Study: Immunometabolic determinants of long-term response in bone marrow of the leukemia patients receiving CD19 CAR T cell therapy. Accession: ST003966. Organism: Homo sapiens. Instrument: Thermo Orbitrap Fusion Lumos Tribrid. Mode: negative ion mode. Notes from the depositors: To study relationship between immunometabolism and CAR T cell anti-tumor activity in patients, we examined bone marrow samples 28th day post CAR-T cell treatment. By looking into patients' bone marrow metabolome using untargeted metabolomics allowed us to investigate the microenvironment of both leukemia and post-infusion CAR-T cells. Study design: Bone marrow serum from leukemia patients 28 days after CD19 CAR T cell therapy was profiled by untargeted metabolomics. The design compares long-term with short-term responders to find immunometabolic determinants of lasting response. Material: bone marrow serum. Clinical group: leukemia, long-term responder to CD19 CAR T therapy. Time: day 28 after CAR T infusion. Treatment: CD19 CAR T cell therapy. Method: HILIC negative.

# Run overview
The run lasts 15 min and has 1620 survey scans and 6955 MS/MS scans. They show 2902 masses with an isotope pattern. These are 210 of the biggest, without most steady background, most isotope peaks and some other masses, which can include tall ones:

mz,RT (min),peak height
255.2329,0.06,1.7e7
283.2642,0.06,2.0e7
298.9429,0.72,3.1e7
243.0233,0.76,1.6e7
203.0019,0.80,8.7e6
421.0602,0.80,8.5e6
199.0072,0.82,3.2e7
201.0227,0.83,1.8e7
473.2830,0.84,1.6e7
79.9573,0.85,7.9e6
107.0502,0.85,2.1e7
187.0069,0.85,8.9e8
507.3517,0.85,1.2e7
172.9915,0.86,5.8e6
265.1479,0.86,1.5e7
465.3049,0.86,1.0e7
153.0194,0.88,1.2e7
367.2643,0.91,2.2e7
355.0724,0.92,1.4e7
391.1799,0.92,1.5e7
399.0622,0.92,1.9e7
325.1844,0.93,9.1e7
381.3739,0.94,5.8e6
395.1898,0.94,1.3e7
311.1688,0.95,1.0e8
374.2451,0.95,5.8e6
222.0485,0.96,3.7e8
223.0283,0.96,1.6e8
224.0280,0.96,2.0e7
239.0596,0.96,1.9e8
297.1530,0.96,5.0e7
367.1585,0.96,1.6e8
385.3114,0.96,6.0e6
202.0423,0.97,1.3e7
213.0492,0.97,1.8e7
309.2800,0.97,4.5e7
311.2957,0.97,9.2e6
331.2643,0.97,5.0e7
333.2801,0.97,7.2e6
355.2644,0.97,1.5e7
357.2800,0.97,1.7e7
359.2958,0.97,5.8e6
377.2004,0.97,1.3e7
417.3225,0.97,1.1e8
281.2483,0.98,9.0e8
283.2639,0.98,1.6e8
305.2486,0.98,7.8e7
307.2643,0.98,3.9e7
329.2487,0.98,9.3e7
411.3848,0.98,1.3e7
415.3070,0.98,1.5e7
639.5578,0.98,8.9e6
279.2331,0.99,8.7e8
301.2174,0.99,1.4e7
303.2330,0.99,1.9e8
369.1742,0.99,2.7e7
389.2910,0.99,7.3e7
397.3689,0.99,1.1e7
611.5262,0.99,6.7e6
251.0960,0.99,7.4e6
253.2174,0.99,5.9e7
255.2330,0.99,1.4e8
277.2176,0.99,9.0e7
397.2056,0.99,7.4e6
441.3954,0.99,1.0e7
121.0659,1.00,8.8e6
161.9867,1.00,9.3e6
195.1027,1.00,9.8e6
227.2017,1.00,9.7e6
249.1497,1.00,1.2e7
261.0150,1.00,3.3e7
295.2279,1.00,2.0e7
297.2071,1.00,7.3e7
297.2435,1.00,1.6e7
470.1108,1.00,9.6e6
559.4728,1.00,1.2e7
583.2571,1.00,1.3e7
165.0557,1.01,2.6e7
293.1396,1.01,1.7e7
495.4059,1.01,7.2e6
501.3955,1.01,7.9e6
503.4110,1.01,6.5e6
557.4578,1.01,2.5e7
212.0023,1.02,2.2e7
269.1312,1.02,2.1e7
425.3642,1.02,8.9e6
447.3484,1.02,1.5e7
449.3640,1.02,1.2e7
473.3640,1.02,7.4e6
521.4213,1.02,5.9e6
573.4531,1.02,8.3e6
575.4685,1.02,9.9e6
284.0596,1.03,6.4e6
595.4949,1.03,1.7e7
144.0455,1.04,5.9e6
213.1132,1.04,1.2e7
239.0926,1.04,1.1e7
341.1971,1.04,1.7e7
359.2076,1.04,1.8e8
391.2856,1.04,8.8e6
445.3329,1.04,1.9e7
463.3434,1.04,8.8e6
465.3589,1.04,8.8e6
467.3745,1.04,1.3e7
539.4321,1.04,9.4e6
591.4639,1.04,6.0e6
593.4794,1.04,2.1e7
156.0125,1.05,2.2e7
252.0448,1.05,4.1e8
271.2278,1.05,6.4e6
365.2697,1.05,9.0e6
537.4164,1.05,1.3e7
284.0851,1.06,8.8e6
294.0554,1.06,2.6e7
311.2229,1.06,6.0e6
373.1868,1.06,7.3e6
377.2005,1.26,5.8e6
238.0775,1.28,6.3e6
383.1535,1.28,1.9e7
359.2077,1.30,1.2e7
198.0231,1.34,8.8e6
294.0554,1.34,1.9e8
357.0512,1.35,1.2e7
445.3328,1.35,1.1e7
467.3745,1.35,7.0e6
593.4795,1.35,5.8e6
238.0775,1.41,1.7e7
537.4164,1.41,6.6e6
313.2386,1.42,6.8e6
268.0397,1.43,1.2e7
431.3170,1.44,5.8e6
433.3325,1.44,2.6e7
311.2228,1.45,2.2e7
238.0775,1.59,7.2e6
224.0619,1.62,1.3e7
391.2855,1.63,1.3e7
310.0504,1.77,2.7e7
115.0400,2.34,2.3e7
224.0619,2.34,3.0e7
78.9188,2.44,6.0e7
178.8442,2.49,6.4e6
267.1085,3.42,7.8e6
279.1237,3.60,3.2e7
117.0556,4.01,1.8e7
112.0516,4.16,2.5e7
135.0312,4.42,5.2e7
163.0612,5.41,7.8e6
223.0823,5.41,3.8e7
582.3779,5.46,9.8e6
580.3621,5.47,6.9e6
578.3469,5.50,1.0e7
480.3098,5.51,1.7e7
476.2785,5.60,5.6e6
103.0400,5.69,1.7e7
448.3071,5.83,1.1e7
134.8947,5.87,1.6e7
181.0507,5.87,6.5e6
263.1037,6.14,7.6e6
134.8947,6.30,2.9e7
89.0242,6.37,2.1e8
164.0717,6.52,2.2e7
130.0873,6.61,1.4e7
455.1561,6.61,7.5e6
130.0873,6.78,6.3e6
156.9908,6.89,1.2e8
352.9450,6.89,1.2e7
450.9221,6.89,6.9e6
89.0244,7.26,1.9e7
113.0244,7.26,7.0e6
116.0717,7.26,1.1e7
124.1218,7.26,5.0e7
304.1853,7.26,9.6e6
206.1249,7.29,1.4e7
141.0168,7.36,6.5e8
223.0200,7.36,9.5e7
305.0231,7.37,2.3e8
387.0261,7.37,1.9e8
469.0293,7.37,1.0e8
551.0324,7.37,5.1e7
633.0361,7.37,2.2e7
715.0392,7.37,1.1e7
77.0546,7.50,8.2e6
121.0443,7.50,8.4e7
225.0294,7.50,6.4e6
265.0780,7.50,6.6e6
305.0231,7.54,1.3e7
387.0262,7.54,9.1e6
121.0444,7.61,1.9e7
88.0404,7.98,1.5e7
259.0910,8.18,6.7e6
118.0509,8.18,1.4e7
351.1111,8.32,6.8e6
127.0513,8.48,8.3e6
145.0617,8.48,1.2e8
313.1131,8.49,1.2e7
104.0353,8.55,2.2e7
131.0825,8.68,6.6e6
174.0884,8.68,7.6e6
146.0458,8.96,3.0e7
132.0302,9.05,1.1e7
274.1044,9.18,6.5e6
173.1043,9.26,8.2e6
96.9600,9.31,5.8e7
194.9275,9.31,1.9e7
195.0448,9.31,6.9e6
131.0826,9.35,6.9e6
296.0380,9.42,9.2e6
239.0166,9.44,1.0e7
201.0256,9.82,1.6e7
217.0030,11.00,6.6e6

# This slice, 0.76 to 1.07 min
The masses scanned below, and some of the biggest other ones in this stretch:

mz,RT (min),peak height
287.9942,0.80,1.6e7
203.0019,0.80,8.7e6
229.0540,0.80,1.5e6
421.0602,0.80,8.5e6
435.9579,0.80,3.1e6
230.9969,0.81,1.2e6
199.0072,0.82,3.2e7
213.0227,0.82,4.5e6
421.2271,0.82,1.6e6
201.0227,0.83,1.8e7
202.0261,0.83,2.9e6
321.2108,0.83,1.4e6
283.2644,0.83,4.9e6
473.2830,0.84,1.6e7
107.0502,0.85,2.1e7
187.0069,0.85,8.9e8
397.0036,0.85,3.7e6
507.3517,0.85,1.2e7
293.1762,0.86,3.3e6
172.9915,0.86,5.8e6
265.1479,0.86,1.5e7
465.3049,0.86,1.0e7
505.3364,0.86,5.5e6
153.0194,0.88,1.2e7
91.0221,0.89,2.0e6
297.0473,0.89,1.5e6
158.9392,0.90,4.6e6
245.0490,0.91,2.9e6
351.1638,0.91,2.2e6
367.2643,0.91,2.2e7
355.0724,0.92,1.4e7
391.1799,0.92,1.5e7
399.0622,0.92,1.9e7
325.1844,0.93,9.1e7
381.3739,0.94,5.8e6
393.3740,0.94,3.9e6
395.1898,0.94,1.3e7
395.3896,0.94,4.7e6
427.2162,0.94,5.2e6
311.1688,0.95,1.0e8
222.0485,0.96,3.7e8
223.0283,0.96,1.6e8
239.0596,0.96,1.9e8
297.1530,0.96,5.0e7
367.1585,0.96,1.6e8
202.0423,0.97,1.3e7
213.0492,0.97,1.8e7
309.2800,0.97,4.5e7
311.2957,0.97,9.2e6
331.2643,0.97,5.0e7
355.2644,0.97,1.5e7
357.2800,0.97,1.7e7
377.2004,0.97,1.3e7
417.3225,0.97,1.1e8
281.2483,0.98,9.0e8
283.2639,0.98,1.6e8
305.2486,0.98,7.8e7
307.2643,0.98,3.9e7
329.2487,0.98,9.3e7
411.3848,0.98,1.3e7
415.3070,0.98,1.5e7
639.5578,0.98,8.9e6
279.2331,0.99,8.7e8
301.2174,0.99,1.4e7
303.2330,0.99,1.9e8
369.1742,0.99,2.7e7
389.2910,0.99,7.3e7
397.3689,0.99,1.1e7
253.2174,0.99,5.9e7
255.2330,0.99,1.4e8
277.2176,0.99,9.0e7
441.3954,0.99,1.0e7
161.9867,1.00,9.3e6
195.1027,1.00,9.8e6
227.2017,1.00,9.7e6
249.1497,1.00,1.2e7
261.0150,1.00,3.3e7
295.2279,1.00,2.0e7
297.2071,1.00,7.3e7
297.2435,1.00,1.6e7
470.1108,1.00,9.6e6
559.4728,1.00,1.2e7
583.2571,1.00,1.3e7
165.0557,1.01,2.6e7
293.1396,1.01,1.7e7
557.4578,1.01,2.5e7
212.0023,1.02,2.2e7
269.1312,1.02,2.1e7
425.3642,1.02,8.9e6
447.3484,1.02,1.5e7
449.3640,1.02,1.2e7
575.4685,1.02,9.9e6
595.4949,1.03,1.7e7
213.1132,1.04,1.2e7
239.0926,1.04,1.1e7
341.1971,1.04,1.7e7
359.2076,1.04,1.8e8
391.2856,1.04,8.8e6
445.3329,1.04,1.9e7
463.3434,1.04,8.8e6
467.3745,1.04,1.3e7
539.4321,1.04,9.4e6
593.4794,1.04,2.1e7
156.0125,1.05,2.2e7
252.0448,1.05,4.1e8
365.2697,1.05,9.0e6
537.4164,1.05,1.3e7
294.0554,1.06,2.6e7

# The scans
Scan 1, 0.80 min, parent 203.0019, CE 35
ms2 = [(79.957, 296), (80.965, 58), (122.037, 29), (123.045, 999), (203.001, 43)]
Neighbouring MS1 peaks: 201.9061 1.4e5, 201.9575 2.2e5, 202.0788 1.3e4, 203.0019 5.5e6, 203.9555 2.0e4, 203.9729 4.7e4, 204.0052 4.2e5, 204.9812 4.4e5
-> Ion C7H7O5S-, likely [M-H]- of C7H8O5S; structure open. Likely class: Organic sulfuric acids and derivatives.
Assigned peaks:
  80.965: HO3S-
  123.045: C7H7O2- (loss of SO3)
  203.001: C7H7O5S- (precursor)

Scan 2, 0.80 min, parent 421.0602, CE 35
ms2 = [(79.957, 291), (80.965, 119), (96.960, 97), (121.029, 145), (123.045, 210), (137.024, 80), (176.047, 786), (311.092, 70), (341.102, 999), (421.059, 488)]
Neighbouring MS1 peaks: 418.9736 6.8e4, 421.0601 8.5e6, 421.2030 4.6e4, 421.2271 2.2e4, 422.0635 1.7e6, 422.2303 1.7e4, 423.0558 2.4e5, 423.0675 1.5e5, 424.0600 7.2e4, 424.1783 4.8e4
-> Ion C19H17O9S-, likely [M-H]- of C19H18O9S; structure open.
Assigned peaks:
  80.965: HO3S-
  96.960: HO4S-
  121.029: C7H5O2-
  123.045: C7H7O2-
  137.024: C7H5O3-
  176.047: C10H8O3-•
  311.092: C18H15O5-
  341.102: C19H17O6- (loss of SO3)
  421.059: C19H17O9S- (precursor)

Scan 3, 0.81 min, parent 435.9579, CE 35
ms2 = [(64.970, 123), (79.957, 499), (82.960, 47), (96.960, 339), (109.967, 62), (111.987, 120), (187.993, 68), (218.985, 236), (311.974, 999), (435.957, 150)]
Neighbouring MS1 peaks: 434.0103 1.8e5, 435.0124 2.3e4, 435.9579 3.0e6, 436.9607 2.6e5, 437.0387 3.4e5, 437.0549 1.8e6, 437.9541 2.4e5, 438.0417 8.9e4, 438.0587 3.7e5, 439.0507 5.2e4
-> Reads as inorganic or metal-containing ion.

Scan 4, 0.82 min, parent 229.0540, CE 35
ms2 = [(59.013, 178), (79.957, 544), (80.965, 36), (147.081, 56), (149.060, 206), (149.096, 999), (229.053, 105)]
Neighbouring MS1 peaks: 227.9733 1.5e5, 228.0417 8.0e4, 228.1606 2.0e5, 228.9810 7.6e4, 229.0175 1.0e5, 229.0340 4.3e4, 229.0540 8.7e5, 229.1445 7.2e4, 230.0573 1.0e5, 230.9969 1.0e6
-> Ion C10H13O4S-, likely [M-H]- of C10H14O4S; structure open. Likely class: Organic sulfuric acids and derivatives.
Ranked candidates for C10H14O4S [M-H]-:
  9% thymol sulfate, Cc1ccc(C(C)C)c(OS(=O)(=O)O)c1
  9% (2-methyl-5-propan-2-ylphenyl) hydrogen sulfate, Cc1ccc(C(C)C)cc1OS(=O)(=O)O
  82% none of these
Assigned peaks:
  59.013: C2H3O2-
  147.081: C10H11O- (loss of H2O3S)
  149.060: C9H9O2- (loss of CH4O2S)
  149.096: C10H13O- (loss of SO3)
  229.053: C10H13O4S- (precursor)

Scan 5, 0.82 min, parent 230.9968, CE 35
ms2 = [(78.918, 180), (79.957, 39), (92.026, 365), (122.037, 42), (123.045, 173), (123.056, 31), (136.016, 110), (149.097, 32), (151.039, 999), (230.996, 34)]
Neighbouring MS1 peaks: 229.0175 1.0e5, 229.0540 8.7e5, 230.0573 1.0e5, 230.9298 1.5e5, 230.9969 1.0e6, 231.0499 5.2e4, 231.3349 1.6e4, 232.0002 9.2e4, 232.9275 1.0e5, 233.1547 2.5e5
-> Tentatively methyl-4-hydroxybenzoate O-sulfate, COC(=O)c1ccc(OS(=O)(=O)O)cc1 or a related isomer (C8H8O6S, [M-H]-).
Ranked candidates for C8H8O6S [M-H]-:
  44% methyl-4-hydroxybenzoate O-sulfate, COC(=O)c1ccc(OS(=O)(=O)O)cc1
  4% Vanillin-4-sulfate, COc1cc(C=O)ccc1OS(=O)(=O)O
  3% COC(=O)c1cccc(OS(=O)(=O)O)c1 (in silico)
  49% none of these
Assigned peaks:
  92.026: C6H4O-•
  123.045: C7H7O2-
  136.016: C7H4O3-•
  151.039: C8H7O3- (loss of SO3)
  230.996: C8H7O6S- (precursor)

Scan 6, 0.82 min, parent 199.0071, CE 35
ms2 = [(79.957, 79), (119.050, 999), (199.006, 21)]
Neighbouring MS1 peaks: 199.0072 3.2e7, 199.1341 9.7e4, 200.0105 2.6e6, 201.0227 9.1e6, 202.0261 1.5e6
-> Ion C8H7O4S-, likely [M-H]- of C8H8O4S; structure open. Likely class: Organic sulfuric acids and derivatives.
Ranked candidates for C8H8O4S [M-H]-:
  18% 4-vinylphenol sulfate, C=Cc1ccc(OS(=O)(=O)O)cc1
  5% (3-ethenylphenyl)oxidanesulfonic acid, C=Cc1cccc(OS(=O)(=O)O)c1
  77% none of these
Assigned peaks:
  119.050: C8H7O- (loss of SO3)
  199.006: C8H7O4S- (precursor)

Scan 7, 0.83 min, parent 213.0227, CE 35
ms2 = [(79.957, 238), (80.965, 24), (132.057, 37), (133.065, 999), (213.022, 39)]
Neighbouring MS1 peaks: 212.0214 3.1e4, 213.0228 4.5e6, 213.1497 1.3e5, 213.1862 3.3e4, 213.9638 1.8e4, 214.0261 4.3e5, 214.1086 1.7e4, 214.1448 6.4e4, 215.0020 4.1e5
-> Ion C9H9O4S-, likely [M-H]- of C9H10O4S; structure open. Likely class: Organic sulfuric acids and derivatives.
Ranked candidates for C9H10O4S [M-H]-:
  13% (4-prop-1-enylphenyl) hydrogen sulfate, CC=Cc1ccc(OS(=O)(=O)O)cc1 (in silico)
  87% none of these
Assigned peaks:
  133.065: C9H9O- (loss of SO3)
  213.022: C9H9O4S- (precursor)

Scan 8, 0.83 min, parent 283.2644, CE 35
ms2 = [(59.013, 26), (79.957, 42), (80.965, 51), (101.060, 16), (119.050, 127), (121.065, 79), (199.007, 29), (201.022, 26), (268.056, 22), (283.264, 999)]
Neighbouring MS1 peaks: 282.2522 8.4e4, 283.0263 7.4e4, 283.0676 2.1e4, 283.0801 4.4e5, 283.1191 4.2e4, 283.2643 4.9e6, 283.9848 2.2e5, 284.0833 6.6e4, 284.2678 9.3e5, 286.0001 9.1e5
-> Ion formula probably C18H35O2-.

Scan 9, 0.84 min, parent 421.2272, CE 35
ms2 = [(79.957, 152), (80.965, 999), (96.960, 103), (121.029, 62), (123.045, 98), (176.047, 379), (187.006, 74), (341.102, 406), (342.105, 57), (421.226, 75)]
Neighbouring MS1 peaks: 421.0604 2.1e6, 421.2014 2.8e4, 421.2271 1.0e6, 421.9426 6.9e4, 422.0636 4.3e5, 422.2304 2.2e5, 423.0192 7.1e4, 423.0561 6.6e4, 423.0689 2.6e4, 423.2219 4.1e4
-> [M-H]- of C20H38O7S; best candidate, uncertain: Docusate, CCCCC(CC)COC(=O)CC(C(=O)OCC(CC)CCCC)S(=O)(=O)O. Likely class: Fatty Acyls. A better scan would help confirm this. The spectrum may be mixed.
Ranked candidates for C20H38O7S [M-H]-:
  56% Docusate, CCCCC(CC)COC(=O)CC(C(=O)OCC(CC)CCCC)S(=O)(=O)O
  7% 1,4-dioctoxy-1,4-dioxobutane-2-sulfonic acid, CCCCCCCCOC(=O)CC(C(=O)OCCCCCCCC)S(=O)(=O)O
  37% none of these
Assigned peaks:
  80.965: HO3S-
  96.960: HO4S-
  121.029: C7H5O2-
  123.045: C7H7O2-
  176.047: C10H8O3-•
  187.006: C7H7O4S-
  421.226: C20H37O7S- (precursor)

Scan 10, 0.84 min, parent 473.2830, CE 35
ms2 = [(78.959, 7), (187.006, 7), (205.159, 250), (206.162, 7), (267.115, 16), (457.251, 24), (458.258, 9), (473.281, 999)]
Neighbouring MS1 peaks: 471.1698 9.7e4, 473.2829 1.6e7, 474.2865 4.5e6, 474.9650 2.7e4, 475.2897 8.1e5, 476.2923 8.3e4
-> Ion C28H42O4P-, likely [M-H]- of C28H43O4P; structure open.
Ranked candidates for C28H43O4P [M-H]-:
  44% bis(2,4-ditert-butylphenyl) hydrogen phosphate, CC(C)(C)c1ccc(OP(=O)(O)Oc2ccc(C(C)(C)C)cc2C(C)(C)C)c(C(C)(C)C)c1
  11% bis(3,5-ditert-butyl-4-hydroxyphenyl)phosphinic acid, CC(C)(C)c1cc(P(=O)(O)c2cc(C(C)(C)C)c(O)c(C(C)(C)C)c2)cc(C(C)(C)C)c1O
  4% bis(3,5-ditert-butylphenyl) hydrogen phosphate, CC(C)(C)c1cc(OP(=O)(O)Oc2cc(C(C)(C)C)cc(C(C)(C)C)c2)cc(C(C)(C)C)c1
  41% none of these
Assigned peaks:
  205.159: C14H21O-
  267.115: C14H20O3P-
  473.281: C28H42O4P- (precursor)

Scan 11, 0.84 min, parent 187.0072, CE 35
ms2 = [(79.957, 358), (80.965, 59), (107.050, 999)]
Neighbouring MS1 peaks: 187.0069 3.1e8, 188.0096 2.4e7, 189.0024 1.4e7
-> Ion C7H7O4S-, likely [M-H]- of C7H8O4S; structure open. Likely class: Organic sulfuric acids and derivatives.
Ranked candidates for C7H8O4S [M-H]-:
  47% p-Cresol sulfate, Cc1ccc(OS(=O)(=O)O)cc1
  5% o-cresol sulfate, Cc1ccccc1OS(=O)(=O)O
  48% none of these
Assigned peaks:
  80.965: HO3S-
  107.050: C7H7O- (loss of SO3)

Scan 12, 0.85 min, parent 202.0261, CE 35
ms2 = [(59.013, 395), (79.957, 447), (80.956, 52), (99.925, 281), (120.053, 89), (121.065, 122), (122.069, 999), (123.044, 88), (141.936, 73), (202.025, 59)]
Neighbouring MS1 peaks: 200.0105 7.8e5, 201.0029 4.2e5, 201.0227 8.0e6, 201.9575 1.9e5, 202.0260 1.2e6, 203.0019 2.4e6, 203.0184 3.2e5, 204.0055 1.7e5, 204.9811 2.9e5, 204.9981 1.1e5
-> Ion formula probably C8H9O4S-. What was isolated is the M+1 isotope of that ion.

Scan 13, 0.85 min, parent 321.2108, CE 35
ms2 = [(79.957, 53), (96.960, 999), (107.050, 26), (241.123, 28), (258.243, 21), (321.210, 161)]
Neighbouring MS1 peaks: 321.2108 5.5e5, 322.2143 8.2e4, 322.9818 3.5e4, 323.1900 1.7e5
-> Ion C16H33O4S-, likely [M-H]- of C16H34O4S; structure open. Likely class: Organic sulfuric acids and derivatives.
Ranked candidates for C16H34O4S [M-H]-:
  9% Hexadecyl sulfate, CCCCCCCCCCCCCCCCOS(=O)(=O)O
  7% 2-hexyldecyl hydrogen sulfate, CCCCCCCCC(CCCCCC)COS(=O)(=O)O
  84% none of these
Assigned peaks:
  96.960: HO4S-
  321.210: C16H33O4S- (precursor)

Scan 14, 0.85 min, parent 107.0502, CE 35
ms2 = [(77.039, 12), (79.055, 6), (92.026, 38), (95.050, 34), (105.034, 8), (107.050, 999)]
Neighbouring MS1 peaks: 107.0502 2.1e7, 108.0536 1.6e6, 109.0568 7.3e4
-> Appears at about the same time as scan 11, which has this ion among its fragments, so it may be a piece broken off in the ion source. Without that clue: Ion formula C7H7O-; adduct and structure open. Likely class: Phenols. Possibly formed in the source.
Assigned peaks:
  77.039: C6H5- (loss of CH2O)
  79.055: C6H7- (loss of CO)
  92.026: C6H4O-•
  107.050: C7H7O- (precursor)

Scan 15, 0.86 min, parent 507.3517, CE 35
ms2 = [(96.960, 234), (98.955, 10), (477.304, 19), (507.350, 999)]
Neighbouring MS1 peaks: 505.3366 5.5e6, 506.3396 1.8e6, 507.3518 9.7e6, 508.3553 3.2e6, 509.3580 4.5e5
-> Ion formula probably C30H51O4S-.
Assigned peaks:
  96.960: HO4S-
  507.350: C30H51O4S- (precursor)

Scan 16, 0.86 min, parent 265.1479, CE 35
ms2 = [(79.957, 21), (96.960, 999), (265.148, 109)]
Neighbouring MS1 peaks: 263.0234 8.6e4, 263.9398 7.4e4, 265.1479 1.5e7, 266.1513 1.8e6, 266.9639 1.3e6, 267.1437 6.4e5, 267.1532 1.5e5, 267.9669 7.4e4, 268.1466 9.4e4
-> Likely Dodecyl sulfate, CCCCCCCCCCCCOS(=O)(=O)O or a close isomer (C12H26O4S, [M-H]-). Likely class: Organic sulfuric acids and derivatives.
Assigned peaks:
  96.960: HO4S-
  265.148: C12H25O4S- (precursor)

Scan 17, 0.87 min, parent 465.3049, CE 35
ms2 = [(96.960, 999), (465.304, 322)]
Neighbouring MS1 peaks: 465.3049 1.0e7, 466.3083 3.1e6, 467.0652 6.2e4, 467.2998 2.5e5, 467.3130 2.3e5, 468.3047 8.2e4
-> Tentatively cholesterol sulfate, CC(C)CCCC(C)C1CCC2C3CC=C4CC(OS(=O)(=O)O)CCC4(C)C3CCC12C or a related isomer (C27H46O4S, [M-H]-). Likely class: Steroids and steroid derivatives. A better scan would help confirm this.
Ranked candidates for C27H46O4S [M-H]-:
  39% cholesterol sulfate, CC(C)CCCC(C)C1CCC2C3CC=C4CC(OS(=O)(=O)O)CCC4(C)C3CCC12C
  3% 5a-cholest-7-en-3b-ol sulfate, CC(C)CCCC(C)C1CCC2C3=CCC4CC(OS(=O)(=O)O)CCC4(C)C3CCC21C
  3% CC(C)CCCC(C)C1CCC2C3CC=C4C(OS(=O)(=O)O)CCCC4(C)C3CCC12C
  55% none of these
Assigned peaks:
  96.960: HO4S-
  465.304: C27H45O4S- (precursor)

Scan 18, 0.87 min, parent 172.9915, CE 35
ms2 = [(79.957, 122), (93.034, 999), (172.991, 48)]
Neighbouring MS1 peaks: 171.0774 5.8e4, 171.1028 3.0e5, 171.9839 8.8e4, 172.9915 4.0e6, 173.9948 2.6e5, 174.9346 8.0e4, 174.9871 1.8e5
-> Best structure, with high confidence: Phenylsulfate, O=S(=O)(O)Oc1ccccc1 (C6H6O4S, [M-H]-). Likely class: Organic sulfuric acids and derivatives.
Ranked candidates for C6H6O4S [M-H]-:
  94% Phenylsulfate, O=S(=O)(O)Oc1ccccc1
  6% none of these
Assigned peaks:
  93.034: C6H5O- (loss of SO3)
  172.991: C6H5O4S- (precursor)

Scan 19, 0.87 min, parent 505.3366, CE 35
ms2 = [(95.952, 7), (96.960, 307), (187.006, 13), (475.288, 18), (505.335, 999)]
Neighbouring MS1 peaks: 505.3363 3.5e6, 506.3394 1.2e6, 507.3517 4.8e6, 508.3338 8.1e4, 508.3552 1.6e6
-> Ion C30H49O4S-, likely [M-H]- of C30H50O4S; structure open.
Assigned peaks:
  96.960: HO4S-
  187.006: C7H7O4S-
  505.335: C30H49O4S- (precursor)

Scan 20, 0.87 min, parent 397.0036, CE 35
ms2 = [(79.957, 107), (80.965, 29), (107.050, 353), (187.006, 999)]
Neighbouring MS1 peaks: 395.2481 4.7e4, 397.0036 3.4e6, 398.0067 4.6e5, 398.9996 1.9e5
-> Appears at about the same time as scan 11, and the two masses fit one molecule, C7H8O4S, as [M-H]- there and [2M+Na-2H]- here. So this ion is probably C14H14NaO8S2-.
Assigned peaks:
  107.050: C7H7O-
  187.006: C7H7O4S-

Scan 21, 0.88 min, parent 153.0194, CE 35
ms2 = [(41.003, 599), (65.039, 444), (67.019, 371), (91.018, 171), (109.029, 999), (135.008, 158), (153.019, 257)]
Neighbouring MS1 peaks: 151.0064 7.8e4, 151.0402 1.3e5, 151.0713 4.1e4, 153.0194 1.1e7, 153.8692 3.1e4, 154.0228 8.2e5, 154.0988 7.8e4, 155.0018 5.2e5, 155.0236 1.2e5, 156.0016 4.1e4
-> Ion C7H5O4-, likely [M-H]- of C7H6O4; structure open. Likely class: Benzene and substituted derivatives.
Assigned peaks:
  41.003: C2HO-
  65.039: C5H5- (loss of C2O4)
  67.019: C4H3O- (loss of C3H2O3)
  109.029: C6H5O2- (loss of CO2)
  153.019: C7H5O4- (precursor)

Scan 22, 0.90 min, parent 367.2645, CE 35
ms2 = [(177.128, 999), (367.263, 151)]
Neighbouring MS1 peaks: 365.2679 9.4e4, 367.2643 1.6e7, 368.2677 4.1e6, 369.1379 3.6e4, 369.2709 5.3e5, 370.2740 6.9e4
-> Likely 2,2'-Methylenebis(6-tert-butyl-4-ethylphenol), CCc1cc(Cc2cc(CC)cc(C(C)(C)C)c2O)c(O)c(C(C)(C)C)c1 or a close isomer (C25H36O2, [M-H]-). Likely class: Benzene and substituted derivatives.
Ranked candidates for C25H36O2 [M-H]-:
  25% 2,2'-Methylenebis(6-tert-butyl-4-ethylphenol), CCc1cc(Cc2cc(CC)cc(C(C)(C)C)c2O)c(O)c(C(C)(C)C)c1
  75% none of these
Assigned peaks:
  177.128: C12H17O-
  367.263: C25H35O2- (precursor)

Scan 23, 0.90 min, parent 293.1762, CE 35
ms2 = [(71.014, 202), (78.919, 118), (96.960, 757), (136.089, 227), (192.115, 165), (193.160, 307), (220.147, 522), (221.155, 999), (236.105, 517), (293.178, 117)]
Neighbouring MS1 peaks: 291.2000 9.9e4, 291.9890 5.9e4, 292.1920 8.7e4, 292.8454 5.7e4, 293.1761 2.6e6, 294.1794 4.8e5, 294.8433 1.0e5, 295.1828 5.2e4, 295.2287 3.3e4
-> Likely CC(C)(C)C1=CC(O)(CCC(=O)O)C=C(C(C)(C)C)C1=O or a close isomer (C17H26O4, [M-H]-). Likely class: Prenol lipids.
Ranked candidates for C17H26O4 [M-H]-:
  48% CC(C)(C)C1=CC(O)(CCC(=O)O)C=C(C(C)(C)C)C1=O
  52% none of these
Assigned peaks:
  71.014: C3H3O2-
  136.089: C9H12O-•
  192.115: C12H16O2-•
  193.160: C13H21O-
  220.147: C14H20O2-•
  221.155: C14H21O2- (loss of C3H4O2)
  293.178: C17H25O4- (precursor)

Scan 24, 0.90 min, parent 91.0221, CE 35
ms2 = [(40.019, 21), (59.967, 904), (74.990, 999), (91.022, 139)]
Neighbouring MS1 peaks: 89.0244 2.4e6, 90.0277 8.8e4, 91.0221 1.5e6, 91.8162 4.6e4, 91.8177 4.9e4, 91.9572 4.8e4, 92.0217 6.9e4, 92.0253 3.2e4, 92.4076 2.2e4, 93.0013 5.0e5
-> Tentative formulas, best first: C3H7OS- 0.56. The first would be C3H8OS as [M-H]-.

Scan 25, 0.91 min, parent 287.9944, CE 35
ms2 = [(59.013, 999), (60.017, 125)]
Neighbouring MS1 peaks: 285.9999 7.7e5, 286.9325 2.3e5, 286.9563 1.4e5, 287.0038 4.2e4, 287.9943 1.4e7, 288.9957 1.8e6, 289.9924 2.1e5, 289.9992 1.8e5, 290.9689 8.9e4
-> Tentative formulas, best first: C8H8N3O5P2- 0.33. Fragments with one fitting formula: 59.013 C2H3O2-.

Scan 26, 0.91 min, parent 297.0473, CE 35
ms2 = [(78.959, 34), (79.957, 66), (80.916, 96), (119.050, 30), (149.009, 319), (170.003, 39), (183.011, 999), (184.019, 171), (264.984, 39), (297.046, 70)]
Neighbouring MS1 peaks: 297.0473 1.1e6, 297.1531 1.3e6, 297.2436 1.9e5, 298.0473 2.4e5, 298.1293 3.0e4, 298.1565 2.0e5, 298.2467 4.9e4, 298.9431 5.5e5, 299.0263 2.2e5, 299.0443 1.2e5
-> Tentative formulas, best first: C10H17O6S2- 0.86. The first would be C10H18O6S2 as [M-H]-. The spectrum may be mixed.

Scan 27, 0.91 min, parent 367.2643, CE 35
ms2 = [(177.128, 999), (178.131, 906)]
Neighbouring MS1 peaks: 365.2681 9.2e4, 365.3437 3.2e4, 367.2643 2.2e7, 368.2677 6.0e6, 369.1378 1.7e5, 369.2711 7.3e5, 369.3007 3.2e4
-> [M-H]- of C25H36O2; best candidate, uncertain: 2,2'-Methylenebis(6-tert-butyl-4-ethylphenol), CCc1cc(Cc2cc(CC)cc(C(C)(C)C)c2O)c(O)c(C(C)(C)C)c1. Likely class: Benzene and substituted derivatives.
Ranked candidates for C25H36O2 [M-H]-:
  51% 2,2'-Methylenebis(6-tert-butyl-4-ethylphenol), CCc1cc(Cc2cc(CC)cc(C(C)(C)C)c2O)c(O)c(C(C)(C)C)c1
  3% CCCCCc1cc(C)cc(Cc2cc(C)cc(CCCCC)c2O)c1O
  46% none of these
Assigned peaks:
  177.128: C12H17O-

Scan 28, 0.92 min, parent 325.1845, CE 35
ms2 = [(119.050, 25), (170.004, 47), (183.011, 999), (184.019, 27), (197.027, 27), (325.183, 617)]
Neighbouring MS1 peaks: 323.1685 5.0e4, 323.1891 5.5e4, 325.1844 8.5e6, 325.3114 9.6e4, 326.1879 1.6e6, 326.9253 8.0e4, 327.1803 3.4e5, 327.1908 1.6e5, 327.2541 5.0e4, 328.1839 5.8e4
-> Tentatively 4-dodecan-6-ylbenzenesulfonic acid, CCCCCCC(CCCCC)c1ccc(S(=O)(=O)O)cc1 or a related isomer (C18H30O3S, [M-H]-). Likely class: Benzene and substituted derivatives.
Assigned peaks:
  183.011: C8H7O3S-
  325.183: C18H29O3S- (precursor)

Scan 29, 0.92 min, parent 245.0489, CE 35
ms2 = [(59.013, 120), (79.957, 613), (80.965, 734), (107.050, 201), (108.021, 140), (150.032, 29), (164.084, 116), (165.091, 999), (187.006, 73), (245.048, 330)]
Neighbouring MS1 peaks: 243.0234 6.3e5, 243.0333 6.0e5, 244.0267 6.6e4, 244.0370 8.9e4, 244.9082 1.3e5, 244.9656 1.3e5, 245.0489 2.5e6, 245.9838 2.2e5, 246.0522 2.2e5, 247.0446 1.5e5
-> Ion C10H13O5S-, likely [M-H]- of C10H14O5S; structure open. Likely class: Organic sulfuric acids and derivatives.
Ranked candidates for C10H14O5S [M-H]-:
  28% (3-tert-butyl-4-hydroxyphenyl) hydrogen sulfate, CC(C)(C)c1cc(OS(=O)(=O)O)ccc1O
  6% (2-tert-butyl-4-hydroxyphenyl) hydrogen sulfate, CC(C)(C)c1cc(O)ccc1OS(=O)(=O)O (in silico)
  66% none of these
Assigned peaks:
  59.013: C2H3O2-
  80.965: HO3S-
  107.050: C7H7O-
  108.021: C6H4O2-•
  164.084: C10H12O2-•
  165.091: C10H13O2- (loss of SO3)
  187.006: C7H7O4S- (loss of C3H6O)
  245.048: C10H13O5S- (precursor)

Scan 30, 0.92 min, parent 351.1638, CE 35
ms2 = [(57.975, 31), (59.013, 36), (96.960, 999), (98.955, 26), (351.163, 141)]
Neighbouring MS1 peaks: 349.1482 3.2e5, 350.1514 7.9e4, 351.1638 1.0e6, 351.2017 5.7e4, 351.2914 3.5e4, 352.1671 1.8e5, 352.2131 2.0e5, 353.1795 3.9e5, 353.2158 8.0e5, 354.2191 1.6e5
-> Ion formula C19H27O4S-; adduct and structure open. Another ion of the same compound would help confirm this.
Assigned peaks:
  96.960: HO4S-
  351.163: C19H27O4S- (precursor)

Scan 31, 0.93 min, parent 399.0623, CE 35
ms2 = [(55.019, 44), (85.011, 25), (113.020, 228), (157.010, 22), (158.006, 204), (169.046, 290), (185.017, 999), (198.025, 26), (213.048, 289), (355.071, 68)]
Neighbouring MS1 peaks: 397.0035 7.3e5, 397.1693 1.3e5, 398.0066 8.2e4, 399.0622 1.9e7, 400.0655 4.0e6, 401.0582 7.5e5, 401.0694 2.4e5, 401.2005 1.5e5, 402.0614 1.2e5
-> Ion C20H13F2N2O3S-, likely [M-H]- of C20H14F2N2O3S; structure open. Likely class: Benzene and substituted derivatives.
Assigned peaks:
  55.019: C3H3O-
  113.020: C6H3F2-
  169.046: C9H7F2O-
  355.071: C19H13F2N2OS- (loss of CO2)

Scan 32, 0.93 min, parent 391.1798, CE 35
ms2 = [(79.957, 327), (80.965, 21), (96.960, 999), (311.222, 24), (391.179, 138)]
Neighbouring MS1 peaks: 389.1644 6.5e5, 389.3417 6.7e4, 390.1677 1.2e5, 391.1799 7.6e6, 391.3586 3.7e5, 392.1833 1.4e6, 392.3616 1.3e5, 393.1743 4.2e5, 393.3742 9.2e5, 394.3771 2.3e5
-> Ion C18H31O7S-, likely [M-H]- of C18H32O7S; structure open.
Ranked candidates for C18H32O7S [M-H]-:
  9% CCCCCC(C=CC1OC1CCCCCCCC(=O)O)OS(=O)(=O)O (in silico)
  3% CCCCCC1OC1C=CC(CCCCCCCC(=O)O)OS(=O)(=O)O (in silico)
  88% none of these
Assigned peaks:
  96.960: HO4S-
  391.179: C18H31O7S- (precursor)

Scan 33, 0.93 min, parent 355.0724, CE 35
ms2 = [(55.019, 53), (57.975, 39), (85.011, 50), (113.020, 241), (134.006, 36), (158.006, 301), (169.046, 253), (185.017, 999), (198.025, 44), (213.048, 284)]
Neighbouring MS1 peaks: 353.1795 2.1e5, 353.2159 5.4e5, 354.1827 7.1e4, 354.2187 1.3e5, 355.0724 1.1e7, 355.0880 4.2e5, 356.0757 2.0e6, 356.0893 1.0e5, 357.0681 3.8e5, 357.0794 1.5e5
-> Ion formula C19H13F2N2OS-; adduct and structure open.
Assigned peaks:
  55.019: C3H3O-
  85.011: C4H5S-
  113.020: C6H3F2-
  169.046: C9H7F2O-

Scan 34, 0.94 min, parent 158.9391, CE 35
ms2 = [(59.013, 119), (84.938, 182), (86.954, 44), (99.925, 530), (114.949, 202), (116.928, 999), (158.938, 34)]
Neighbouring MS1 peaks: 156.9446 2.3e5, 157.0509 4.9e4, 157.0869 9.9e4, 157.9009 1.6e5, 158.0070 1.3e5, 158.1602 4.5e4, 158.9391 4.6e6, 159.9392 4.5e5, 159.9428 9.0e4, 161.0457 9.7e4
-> Reads as inorganic or metal-containing ion.

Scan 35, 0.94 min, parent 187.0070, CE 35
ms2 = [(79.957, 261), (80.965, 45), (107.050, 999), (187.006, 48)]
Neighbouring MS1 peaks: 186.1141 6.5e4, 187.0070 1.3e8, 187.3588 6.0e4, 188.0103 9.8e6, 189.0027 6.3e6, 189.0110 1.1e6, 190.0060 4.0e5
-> Ion C7H7O4S-, likely [M-H]- of C7H8O4S; structure open. Likely class: Organic sulfuric acids and derivatives.
Ranked candidates for C7H8O4S [M-H]-:
  47% p-Cresol sulfate, Cc1ccc(OS(=O)(=O)O)cc1
  5% o-cresol sulfate, Cc1ccccc1OS(=O)(=O)O
  48% none of these
Assigned peaks:
  80.965: HO3S-
  107.050: C7H7O- (loss of SO3)
  187.006: C7H7O4S- (precursor)

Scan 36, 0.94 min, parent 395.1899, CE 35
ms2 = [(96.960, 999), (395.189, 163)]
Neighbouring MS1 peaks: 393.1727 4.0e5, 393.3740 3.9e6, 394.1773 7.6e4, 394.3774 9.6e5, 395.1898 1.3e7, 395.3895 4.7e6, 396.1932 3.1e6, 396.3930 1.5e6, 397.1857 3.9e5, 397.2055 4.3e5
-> [M-H]- of C21H32O5S; best candidate, uncertain: pregnenolone sulfate, CC(=O)C1CCC2C3CC=C4CC(OS(=O)(=O)O)CCC4(C)C3CCC12C. Likely class: Steroids and steroid derivatives. A better scan would help confirm this.
Ranked candidates for C21H32O5S [M-H]-:
  61% pregnenolone sulfate, CC(=O)C1CCC2C3CC=C4CC(OS(=O)(=O)O)CCC4(C)C3CCC12C
  39% none of these
Assigned peaks:
  96.960: HO4S-
  395.189: C21H31O5S- (precursor)

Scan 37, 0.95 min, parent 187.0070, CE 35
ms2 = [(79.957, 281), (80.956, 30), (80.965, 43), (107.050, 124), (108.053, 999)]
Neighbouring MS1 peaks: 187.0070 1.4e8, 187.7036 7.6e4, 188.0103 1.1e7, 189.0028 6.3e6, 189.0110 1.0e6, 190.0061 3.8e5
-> Ion formula C7H7O4S-; adduct and structure open. Much of the strong signal is not assigned to this ion.

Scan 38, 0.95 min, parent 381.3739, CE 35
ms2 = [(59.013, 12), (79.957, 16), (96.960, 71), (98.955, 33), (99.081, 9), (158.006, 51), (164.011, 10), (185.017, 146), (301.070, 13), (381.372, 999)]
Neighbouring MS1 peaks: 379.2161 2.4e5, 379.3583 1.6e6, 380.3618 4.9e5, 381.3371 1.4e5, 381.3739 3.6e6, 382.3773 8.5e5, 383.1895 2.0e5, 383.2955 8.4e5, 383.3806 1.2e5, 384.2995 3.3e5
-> Ion formula probably C25H49O2-.

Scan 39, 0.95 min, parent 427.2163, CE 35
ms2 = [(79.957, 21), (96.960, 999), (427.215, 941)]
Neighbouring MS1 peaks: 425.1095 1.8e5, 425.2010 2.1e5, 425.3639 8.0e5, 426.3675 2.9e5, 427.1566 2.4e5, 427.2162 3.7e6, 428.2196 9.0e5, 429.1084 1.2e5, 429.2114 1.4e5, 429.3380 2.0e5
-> Ion C22H35O6S-, likely [M-H]- of C22H36O6S; structure open.
Assigned peaks:
  96.960: HO4S-
  427.215: C22H35O6S- (precursor)

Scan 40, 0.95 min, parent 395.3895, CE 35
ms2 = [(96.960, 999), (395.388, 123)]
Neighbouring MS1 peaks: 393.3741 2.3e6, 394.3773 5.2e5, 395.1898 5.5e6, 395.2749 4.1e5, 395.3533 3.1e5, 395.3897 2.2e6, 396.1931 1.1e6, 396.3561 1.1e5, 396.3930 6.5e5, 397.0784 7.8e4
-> Ion formula probably C26H51O2-. Another ion of the same compound would help confirm this. Much of the strong signal is not assigned to this ion. The spectrum may be mixed.

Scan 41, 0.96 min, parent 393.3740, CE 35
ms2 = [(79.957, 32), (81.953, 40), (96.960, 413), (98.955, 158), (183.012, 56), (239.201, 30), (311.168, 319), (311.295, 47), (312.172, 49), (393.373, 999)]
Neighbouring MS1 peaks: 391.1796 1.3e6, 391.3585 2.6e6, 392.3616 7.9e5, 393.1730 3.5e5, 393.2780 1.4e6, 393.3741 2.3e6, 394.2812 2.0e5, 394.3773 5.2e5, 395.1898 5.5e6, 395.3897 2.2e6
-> Ion formula C26H49O2-; adduct and structure open. Another ion of the same compound would help confirm this.

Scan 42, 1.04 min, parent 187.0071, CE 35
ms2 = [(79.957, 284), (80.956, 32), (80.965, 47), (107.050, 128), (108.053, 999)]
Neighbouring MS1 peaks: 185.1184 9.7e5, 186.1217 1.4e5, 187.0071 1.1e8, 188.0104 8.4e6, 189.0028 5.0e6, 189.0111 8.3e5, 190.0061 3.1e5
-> Ion formula C7H7O4S-; adduct and structure open. Much of the strong signal is not assigned to this ion.

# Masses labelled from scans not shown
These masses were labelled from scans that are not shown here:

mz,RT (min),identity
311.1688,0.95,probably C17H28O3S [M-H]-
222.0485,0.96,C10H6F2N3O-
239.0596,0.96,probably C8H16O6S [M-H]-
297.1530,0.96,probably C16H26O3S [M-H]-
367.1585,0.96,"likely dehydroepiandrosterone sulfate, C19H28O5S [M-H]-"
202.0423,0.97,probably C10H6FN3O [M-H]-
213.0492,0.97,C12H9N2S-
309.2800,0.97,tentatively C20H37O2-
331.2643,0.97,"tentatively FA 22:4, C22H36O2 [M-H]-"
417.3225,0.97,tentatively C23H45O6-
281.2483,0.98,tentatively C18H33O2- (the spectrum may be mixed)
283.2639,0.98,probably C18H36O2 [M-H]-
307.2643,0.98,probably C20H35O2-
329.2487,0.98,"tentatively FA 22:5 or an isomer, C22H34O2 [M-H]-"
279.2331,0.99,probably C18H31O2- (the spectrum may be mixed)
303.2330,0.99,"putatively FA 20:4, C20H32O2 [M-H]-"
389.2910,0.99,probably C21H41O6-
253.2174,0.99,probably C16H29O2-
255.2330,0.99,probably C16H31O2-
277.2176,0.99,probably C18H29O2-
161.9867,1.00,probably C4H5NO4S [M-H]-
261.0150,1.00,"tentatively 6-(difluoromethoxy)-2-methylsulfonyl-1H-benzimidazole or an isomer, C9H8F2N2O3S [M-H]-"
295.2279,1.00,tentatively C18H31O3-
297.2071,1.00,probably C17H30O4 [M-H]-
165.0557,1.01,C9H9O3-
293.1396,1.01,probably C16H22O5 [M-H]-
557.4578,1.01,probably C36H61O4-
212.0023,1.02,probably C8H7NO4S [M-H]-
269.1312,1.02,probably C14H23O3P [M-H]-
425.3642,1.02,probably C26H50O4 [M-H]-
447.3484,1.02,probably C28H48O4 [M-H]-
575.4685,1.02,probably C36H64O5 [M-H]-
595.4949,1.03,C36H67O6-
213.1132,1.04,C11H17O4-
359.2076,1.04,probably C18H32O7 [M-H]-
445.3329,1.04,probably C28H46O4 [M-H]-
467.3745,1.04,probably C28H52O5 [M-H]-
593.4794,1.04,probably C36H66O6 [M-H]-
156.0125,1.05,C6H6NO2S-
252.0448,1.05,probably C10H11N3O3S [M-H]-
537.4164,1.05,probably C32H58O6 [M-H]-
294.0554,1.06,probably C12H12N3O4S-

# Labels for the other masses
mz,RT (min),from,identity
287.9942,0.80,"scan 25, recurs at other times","unassigned (perhaps background, or a peak's tail)"
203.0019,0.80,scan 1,probably C7H8O5S [M-H]-
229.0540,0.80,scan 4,probably C10H14O4S [M-H]-
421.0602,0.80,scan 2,probably C19H18O9S [M-H]-
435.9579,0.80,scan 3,probably an inorganic or metal-containing ion
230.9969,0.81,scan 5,"tentatively methyl-4-hydroxybenzoate O-sulfate or an isomer, C8H8O6S [M-H]-"
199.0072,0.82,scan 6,probably C8H8O4S [M-H]-
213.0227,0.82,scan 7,probably C9H10O4S [M-H]-
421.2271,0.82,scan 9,"tentatively Docusate, C20H38O7S [M-H]- (the spectrum may be mixed), usually a lab contaminant"
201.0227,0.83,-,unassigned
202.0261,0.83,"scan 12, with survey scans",probably an isotope peak of 201.0227
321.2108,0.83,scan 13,probably C16H34O4S [M-H]-
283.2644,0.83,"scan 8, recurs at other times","tentatively C18H35O2- (perhaps background, or a peak's tail)"
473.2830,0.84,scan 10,probably C28H43O4P [M-H]-
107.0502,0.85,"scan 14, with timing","C7H7O-, probably an in-source fragment of the molecule that gives 187.0069 (C7H8O4S)"
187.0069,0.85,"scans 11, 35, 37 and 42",probably C7H8O4S [M-H]-
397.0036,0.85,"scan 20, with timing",probably [2M+Na-2H]- of the molecule that gives 187.0069 (C7H8O4S)
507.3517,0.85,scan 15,tentatively C30H51O4S-
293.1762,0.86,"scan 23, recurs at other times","likely CC(C)(C)C1=CC(O)(CCC(=O)O)C=C(C(C)(C)C)C1=O or an isomer, C17H26O4 [M-H]-, usually a lab contaminant (perhaps background, or a peak's tail)"
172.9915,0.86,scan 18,"Phenylsulfate, C6H6O4S [M-H]-"
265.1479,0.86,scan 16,"likely Dodecyl sulfate or an isomer, C12H26O4S [M-H]-, usually a lab contaminant"
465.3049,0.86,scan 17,"tentatively cholesterol sulfate or an isomer, C27H46O4S [M-H]-"
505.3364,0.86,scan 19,probably C30H50O4S [M-H]-
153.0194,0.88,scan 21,probably C7H6O4 [M-H]-
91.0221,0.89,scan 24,unassigned
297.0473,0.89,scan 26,unassigned
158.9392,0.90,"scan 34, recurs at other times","probably an inorganic or metal-containing ion (perhaps background, or a peak's tail)"
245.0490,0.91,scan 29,probably C10H14O5S [M-H]-
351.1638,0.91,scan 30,probably C19H27O4S-
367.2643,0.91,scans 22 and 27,"likely 2,2'-Methylenebis(6-tert-butyl-4-ethylphenol) or an isomer, C25H36O2 [M-H]-, usually a lab contaminant"
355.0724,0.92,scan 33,C19H13F2N2OS-
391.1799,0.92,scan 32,probably C18H32O7S [M-H]-
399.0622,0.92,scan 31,probably C20H14F2N2O3S [M-H]-
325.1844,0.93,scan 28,"tentatively 4-dodecan-6-ylbenzenesulfonic acid or an isomer, C18H30O3S [M-H]-, usually a lab contaminant"
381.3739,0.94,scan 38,tentatively C25H49O2-
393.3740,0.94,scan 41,probably C26H49O2-
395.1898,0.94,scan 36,"tentatively pregnenolone sulfate, C21H32O5S [M-H]-"
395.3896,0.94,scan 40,tentatively C26H51O2- (the spectrum may be mixed)
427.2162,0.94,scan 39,probably C22H36O6S [M-H]-
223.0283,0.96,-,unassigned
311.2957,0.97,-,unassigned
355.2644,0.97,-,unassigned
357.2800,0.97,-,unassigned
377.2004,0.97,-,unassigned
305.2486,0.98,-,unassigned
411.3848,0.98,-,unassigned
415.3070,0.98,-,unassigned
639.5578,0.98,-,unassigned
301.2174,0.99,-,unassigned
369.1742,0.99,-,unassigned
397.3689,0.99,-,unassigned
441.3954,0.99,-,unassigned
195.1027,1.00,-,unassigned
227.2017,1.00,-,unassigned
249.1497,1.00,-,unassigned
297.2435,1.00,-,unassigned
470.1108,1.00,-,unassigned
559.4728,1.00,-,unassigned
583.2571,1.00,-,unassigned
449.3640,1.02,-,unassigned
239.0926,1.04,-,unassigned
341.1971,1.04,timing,probably [M-H-H2O]- of the molecule that gives 359.2076 (C18H32O7)
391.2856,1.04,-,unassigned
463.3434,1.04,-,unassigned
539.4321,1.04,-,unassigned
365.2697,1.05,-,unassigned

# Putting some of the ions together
- At 0.85 min, 3 masses probably come from one molecule, C7H8O4S: 187.0069 [M-H]-, 397.0036 [2M+Na-2H]- and 107.0502 fragment.
- At 1.04 min, 2 masses probably come from one molecule, C18H32O7: 359.2076 [M-H]- and 341.1971 [M-H-H2O]-.